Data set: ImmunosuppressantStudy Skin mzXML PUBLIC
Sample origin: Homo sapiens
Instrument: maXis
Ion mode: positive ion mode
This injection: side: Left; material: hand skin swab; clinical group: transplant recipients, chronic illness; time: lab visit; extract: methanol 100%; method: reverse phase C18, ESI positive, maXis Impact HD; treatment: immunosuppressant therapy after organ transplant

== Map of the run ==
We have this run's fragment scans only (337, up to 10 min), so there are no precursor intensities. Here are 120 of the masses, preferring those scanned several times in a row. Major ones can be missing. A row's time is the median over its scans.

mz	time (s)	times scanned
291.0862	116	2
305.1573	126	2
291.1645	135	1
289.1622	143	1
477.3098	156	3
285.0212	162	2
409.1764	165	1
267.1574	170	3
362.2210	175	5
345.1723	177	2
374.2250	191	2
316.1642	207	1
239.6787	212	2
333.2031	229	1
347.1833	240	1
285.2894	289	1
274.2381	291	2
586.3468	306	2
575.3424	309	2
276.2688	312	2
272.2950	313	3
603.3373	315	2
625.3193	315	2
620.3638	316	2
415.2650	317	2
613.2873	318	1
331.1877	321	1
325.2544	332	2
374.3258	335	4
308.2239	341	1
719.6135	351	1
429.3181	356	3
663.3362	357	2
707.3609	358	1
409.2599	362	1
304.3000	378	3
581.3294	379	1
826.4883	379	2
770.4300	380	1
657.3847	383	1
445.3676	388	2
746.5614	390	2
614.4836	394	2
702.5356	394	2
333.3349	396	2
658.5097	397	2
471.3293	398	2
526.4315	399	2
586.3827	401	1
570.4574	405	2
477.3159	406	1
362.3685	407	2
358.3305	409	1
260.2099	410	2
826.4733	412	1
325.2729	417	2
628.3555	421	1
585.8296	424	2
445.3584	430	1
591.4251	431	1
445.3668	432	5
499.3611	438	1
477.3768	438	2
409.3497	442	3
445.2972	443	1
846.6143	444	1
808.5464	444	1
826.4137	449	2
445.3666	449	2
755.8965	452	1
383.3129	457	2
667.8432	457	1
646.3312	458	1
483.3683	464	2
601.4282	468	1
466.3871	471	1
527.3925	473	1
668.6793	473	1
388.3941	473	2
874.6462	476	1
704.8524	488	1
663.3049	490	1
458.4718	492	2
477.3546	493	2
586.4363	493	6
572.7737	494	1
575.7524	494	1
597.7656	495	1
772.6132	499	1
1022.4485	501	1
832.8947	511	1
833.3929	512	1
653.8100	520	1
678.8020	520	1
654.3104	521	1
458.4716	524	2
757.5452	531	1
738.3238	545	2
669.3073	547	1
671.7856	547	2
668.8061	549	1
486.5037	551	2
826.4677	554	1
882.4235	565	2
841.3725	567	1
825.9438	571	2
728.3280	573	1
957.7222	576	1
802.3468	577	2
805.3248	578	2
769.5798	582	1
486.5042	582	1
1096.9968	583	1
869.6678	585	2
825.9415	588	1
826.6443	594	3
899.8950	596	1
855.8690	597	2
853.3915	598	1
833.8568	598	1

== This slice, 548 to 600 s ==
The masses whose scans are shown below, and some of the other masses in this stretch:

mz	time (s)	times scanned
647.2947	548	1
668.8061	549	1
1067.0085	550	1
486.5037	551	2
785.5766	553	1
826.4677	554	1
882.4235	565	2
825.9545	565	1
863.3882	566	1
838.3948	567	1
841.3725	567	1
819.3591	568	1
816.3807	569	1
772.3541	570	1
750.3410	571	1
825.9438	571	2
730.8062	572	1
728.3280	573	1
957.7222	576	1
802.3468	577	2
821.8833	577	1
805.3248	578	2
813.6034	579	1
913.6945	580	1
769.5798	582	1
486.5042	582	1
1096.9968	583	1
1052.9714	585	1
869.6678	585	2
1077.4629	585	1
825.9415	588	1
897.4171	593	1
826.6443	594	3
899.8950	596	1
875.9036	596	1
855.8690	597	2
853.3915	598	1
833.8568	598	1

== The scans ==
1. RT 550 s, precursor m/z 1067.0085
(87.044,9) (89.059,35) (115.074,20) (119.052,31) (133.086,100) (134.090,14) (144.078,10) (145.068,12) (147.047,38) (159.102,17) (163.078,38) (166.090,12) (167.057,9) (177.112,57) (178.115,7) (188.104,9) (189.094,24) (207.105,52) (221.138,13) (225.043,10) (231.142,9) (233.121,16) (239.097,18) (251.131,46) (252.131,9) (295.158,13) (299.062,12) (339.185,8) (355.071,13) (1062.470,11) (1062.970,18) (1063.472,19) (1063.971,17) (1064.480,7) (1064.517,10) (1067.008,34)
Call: By mass alone: 159.102 C8H15O3+, 89.059 C4H9O2+, 87.044 C4H7O2+. Commonly read as 89.059 (polyethylene glycol unit), though other structures fit. No formula scored well. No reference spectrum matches.

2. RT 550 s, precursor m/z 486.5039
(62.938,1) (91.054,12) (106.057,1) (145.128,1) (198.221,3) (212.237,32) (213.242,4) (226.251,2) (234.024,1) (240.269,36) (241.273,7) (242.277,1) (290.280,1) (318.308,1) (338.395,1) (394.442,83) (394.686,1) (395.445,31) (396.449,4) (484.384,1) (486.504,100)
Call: C34H64N+; most likely C34H64N as [M]+. No structure assigned. Estimated probability 0.96.
Assigned peaks: 91.054 C7H7+ | 198.221 C13H28N+ | 212.237 C14H30N+ | 240.269 C16H34N+ | 394.442 C27H56N+ (C7H8 lost) | 486.504 C34H64N+ precursor
Candidates for C34H64N [M]+, with the chance of each: CCCCCCCCCCCCCC[N+](C)(CCCCCCCCCCCC)Cc1ccccc1 (in silico) (0.17) | benzyl-methyl-di(tridecyl)azanium, CCCCCCCCCCCCC[N+](C)(CCCCCCCCCCCCC)Cc1ccccc1 (0.06) | other (0.77)

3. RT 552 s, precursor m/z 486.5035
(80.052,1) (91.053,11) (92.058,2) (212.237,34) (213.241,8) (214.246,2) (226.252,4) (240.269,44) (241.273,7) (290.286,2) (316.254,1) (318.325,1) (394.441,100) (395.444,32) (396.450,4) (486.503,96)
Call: C34H64N+; most likely C34H64N as [M]+. No structure assigned. Estimated probability 0.96.
Assigned peaks: 91.053 C7H7+ | 212.237 C14H30N+ | 240.269 C16H34N+ | 394.441 C27H56N+ (C7H8 lost) | 486.503 C34H64N+ precursor
Candidates for C34H64N [M]+, with the chance of each: CCCCCCCCCCCCCC[N+](C)(CCCCCCCCCCCC)Cc1ccccc1 (in silico) (0.17) | benzyl-methyl-di(tridecyl)azanium, CCCCCCCCCCCCC[N+](C)(CCCCCCCCCCCCC)Cc1ccccc1 (0.06) | other (0.77)

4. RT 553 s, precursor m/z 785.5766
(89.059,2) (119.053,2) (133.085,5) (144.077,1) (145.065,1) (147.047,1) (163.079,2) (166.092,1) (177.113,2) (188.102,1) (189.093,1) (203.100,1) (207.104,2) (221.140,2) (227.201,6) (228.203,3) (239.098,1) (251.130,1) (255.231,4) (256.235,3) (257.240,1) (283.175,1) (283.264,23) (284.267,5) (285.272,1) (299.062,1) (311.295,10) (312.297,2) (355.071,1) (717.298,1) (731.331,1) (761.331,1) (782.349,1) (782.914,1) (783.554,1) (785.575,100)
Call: C42H82NaO11+; most likely C42H82O11 as [M+Na]+. No structure assigned. This ion alone may not settle the call. Estimated probability 0.89.
Assigned peaks: 227.201 C14H27O2+ | 255.231 C16H31O2+ | 283.175 C12H27O7+ | 283.264 C18H35O2+ | 299.062 C9H15O11+ | 311.295 C20H39O2+ | 785.575 C42H82NaO11+ precursor

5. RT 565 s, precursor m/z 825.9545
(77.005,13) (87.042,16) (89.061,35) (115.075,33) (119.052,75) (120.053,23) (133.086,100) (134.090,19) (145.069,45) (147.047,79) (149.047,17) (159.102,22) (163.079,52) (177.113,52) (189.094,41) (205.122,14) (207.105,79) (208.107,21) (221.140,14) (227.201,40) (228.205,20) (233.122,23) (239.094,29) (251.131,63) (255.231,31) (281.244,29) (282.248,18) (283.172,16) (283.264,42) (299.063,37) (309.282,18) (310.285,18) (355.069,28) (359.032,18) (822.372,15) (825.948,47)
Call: By mass alone: 159.102 C8H15O3+, 89.061 C4H9O2+. Commonly read as 89.061 (polyethylene glycol unit), though other structures fit. No formula scored well. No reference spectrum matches.

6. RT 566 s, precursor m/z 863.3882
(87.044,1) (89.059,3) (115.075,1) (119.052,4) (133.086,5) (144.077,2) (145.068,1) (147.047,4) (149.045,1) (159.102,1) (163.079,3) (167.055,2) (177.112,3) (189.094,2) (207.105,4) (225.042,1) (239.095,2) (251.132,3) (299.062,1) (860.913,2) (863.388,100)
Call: By mass alone: 89.059 C4H9O2+, 87.044 C4H7O2+. Commonly read as 89.059 (polyethylene glycol unit), though other structures fit. No formula scored well. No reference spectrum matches.

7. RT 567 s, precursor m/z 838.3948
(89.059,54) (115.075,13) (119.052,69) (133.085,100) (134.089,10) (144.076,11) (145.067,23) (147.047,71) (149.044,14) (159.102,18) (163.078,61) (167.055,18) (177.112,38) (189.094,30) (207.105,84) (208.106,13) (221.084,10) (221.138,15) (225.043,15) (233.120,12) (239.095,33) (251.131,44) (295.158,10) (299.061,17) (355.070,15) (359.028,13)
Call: By mass alone: 144.076 C5H10N3O2+, 89.059 C4H9O2+. Commonly read as 89.059 (polyethylene glycol unit), though other structures fit. No formula scored well. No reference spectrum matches.

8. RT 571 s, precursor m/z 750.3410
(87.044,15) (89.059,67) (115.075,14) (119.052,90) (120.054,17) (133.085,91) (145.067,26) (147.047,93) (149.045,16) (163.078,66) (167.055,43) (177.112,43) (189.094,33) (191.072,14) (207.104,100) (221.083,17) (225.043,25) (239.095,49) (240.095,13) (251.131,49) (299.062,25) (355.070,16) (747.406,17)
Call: By mass alone: 89.059 C4H9O2+, 87.044 C4H7O2+. Commonly read as 89.059 (polyethylene glycol unit), though other structures fit. No formula scored well. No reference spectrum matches.

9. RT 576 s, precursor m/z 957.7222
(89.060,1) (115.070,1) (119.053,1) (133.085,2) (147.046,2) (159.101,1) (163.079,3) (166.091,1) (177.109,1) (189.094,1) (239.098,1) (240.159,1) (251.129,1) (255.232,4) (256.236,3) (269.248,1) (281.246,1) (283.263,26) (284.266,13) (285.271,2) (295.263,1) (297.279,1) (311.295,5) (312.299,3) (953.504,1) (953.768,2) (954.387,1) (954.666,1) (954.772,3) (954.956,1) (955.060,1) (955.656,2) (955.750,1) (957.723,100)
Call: C52H102NaO13+; most likely C52H102O13 as [M+Na]+. No structure assigned. This ion alone may not settle the call. Estimated probability 0.73.
Assigned peaks: 251.129 C14H19O4+ | 255.232 C16H31O2+ | 269.248 C17H33O2+ | 283.263 C18H35O2+ | 297.279 C19H37O2+ | 311.295 C20H39O2+ | 957.723 C52H102NaO13+ precursor

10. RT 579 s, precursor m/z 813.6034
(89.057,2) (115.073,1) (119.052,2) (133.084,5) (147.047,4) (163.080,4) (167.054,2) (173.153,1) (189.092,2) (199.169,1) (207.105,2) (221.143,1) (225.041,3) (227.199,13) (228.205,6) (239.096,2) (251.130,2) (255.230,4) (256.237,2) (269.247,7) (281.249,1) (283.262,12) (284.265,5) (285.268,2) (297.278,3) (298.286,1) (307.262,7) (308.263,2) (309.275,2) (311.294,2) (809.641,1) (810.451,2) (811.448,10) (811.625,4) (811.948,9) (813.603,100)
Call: Ion formula probably C44H86NaO11+. This ion alone may not settle the call.

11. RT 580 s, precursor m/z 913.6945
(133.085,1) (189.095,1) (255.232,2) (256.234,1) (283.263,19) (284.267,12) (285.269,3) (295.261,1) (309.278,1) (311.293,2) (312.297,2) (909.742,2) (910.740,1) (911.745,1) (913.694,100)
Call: C50H98NaO12+; most likely C50H98O12 as [M+Na]+. No structure assigned. This ion alone may not settle the call. Estimated probability 0.77.
Assigned peaks: 255.232 C16H31O2+ | 283.263 C18H35O2+ | 311.293 C20H39O2+ | 913.694 C50H98NaO12+ precursor

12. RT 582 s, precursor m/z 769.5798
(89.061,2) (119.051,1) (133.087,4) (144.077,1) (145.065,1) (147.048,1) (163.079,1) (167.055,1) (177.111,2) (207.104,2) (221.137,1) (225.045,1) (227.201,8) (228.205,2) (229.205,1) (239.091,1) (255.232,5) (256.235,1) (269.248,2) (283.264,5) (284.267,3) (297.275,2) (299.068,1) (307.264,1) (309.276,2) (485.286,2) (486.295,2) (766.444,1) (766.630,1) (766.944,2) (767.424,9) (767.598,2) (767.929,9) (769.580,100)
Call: By mass alone: 89.061 C4H9O2+. Commonly read as 89.061 (polyethylene glycol unit), though other structures fit. No formula scored well. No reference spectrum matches.

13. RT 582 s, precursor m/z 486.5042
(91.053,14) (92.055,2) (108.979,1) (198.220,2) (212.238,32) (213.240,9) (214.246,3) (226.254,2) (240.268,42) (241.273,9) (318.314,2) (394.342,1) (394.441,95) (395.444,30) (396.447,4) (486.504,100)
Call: C34H64N+; most likely C34H64N as [M]+. No structure assigned. Estimated probability 0.96.
Assigned peaks: 91.053 C7H7+ | 212.238 C14H30N+ | 240.268 C16H34N+ | 394.441 C27H56N+ (C7H8 lost) | 486.504 C34H64N+ precursor
Candidates for C34H64N [M]+, with the chance of each: CCCCCCCCCCCCCC[N+](C)(CCCCCCCCCCCC)Cc1ccccc1 (in silico) (0.17) | benzyl-methyl-di(tridecyl)azanium, CCCCCCCCCCCCC[N+](C)(CCCCCCCCCCCCC)Cc1ccccc1 (0.06) | other (0.77)

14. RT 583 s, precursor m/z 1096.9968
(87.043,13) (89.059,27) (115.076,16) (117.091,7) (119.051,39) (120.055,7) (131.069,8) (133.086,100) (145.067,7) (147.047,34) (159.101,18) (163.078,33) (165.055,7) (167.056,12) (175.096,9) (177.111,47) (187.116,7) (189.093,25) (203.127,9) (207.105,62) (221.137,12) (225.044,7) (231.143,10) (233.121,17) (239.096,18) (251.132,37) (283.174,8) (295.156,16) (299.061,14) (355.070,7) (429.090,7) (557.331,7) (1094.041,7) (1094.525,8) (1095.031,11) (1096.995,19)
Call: By mass alone: 115.076 C6H11O2+, 89.059 C4H9O2+, 87.043 C4H7O2+. Commonly read as 89.059 (polyethylene glycol unit), though other structures fit. No formula scored well. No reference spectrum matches.

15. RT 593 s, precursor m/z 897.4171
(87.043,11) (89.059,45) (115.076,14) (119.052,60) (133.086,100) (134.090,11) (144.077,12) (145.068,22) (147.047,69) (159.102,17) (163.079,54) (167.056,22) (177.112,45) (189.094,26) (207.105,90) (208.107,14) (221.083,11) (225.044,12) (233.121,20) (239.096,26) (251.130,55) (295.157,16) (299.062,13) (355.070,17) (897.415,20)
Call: By mass alone: 115.076 C6H11O2+, 89.059 C4H9O2+. Commonly read as 89.059 (polyethylene glycol unit), though other structures fit. No formula scored well. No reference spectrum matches.

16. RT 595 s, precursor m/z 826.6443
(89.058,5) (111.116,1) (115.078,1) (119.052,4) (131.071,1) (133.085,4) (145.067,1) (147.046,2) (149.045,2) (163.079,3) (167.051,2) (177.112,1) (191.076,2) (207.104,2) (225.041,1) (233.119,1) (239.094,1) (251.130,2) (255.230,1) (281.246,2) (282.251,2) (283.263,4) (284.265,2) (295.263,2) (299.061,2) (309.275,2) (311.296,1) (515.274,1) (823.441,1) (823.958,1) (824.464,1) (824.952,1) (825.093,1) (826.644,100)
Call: By mass alone: 131.071 C6H11O3+, 111.116 C8H15+. No formula scored well. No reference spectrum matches.

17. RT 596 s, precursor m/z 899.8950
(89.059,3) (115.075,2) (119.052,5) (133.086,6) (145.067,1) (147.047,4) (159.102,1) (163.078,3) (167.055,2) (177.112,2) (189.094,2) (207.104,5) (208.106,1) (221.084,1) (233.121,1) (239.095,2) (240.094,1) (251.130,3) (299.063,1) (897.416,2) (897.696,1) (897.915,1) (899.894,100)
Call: By mass alone: 159.102 C8H15O3+, 89.059 C4H9O2+. Commonly read as 89.059 (polyethylene glycol unit), though other structures fit. No formula scored well. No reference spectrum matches.

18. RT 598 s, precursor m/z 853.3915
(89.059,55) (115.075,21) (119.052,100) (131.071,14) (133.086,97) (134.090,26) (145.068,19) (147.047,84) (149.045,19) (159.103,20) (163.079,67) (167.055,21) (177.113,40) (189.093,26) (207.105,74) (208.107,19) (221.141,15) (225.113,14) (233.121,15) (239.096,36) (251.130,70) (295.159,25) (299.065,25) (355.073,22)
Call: By mass alone: 131.071 C6H11O3+, 89.059 C4H9O2+. Commonly read as 89.059 (polyethylene glycol unit), though other structures fit. No formula scored well. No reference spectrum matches.

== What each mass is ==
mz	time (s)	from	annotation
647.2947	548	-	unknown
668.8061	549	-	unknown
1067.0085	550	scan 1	unknown
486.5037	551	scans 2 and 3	probably C34H64N [M]+
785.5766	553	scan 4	probably C42H82O11 [M+Na]+
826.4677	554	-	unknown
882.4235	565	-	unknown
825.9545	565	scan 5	unknown
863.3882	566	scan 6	unknown
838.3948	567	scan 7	unknown
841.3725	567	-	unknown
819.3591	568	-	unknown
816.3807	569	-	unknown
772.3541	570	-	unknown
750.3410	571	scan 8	unknown
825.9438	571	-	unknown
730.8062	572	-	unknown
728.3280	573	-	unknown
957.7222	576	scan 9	probably C52H102O13 [M+Na]+
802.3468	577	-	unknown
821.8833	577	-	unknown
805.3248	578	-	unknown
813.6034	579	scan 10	tentatively C44H86NaO11+
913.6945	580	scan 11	probably C50H98O12 [M+Na]+
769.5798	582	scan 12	unknown
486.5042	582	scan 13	probably C34H64N [M]+
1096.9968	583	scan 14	unknown
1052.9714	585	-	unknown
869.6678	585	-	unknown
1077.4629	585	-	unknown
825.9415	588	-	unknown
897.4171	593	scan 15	unknown
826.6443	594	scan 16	unknown
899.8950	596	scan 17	unknown
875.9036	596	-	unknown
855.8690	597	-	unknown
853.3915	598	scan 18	unknown
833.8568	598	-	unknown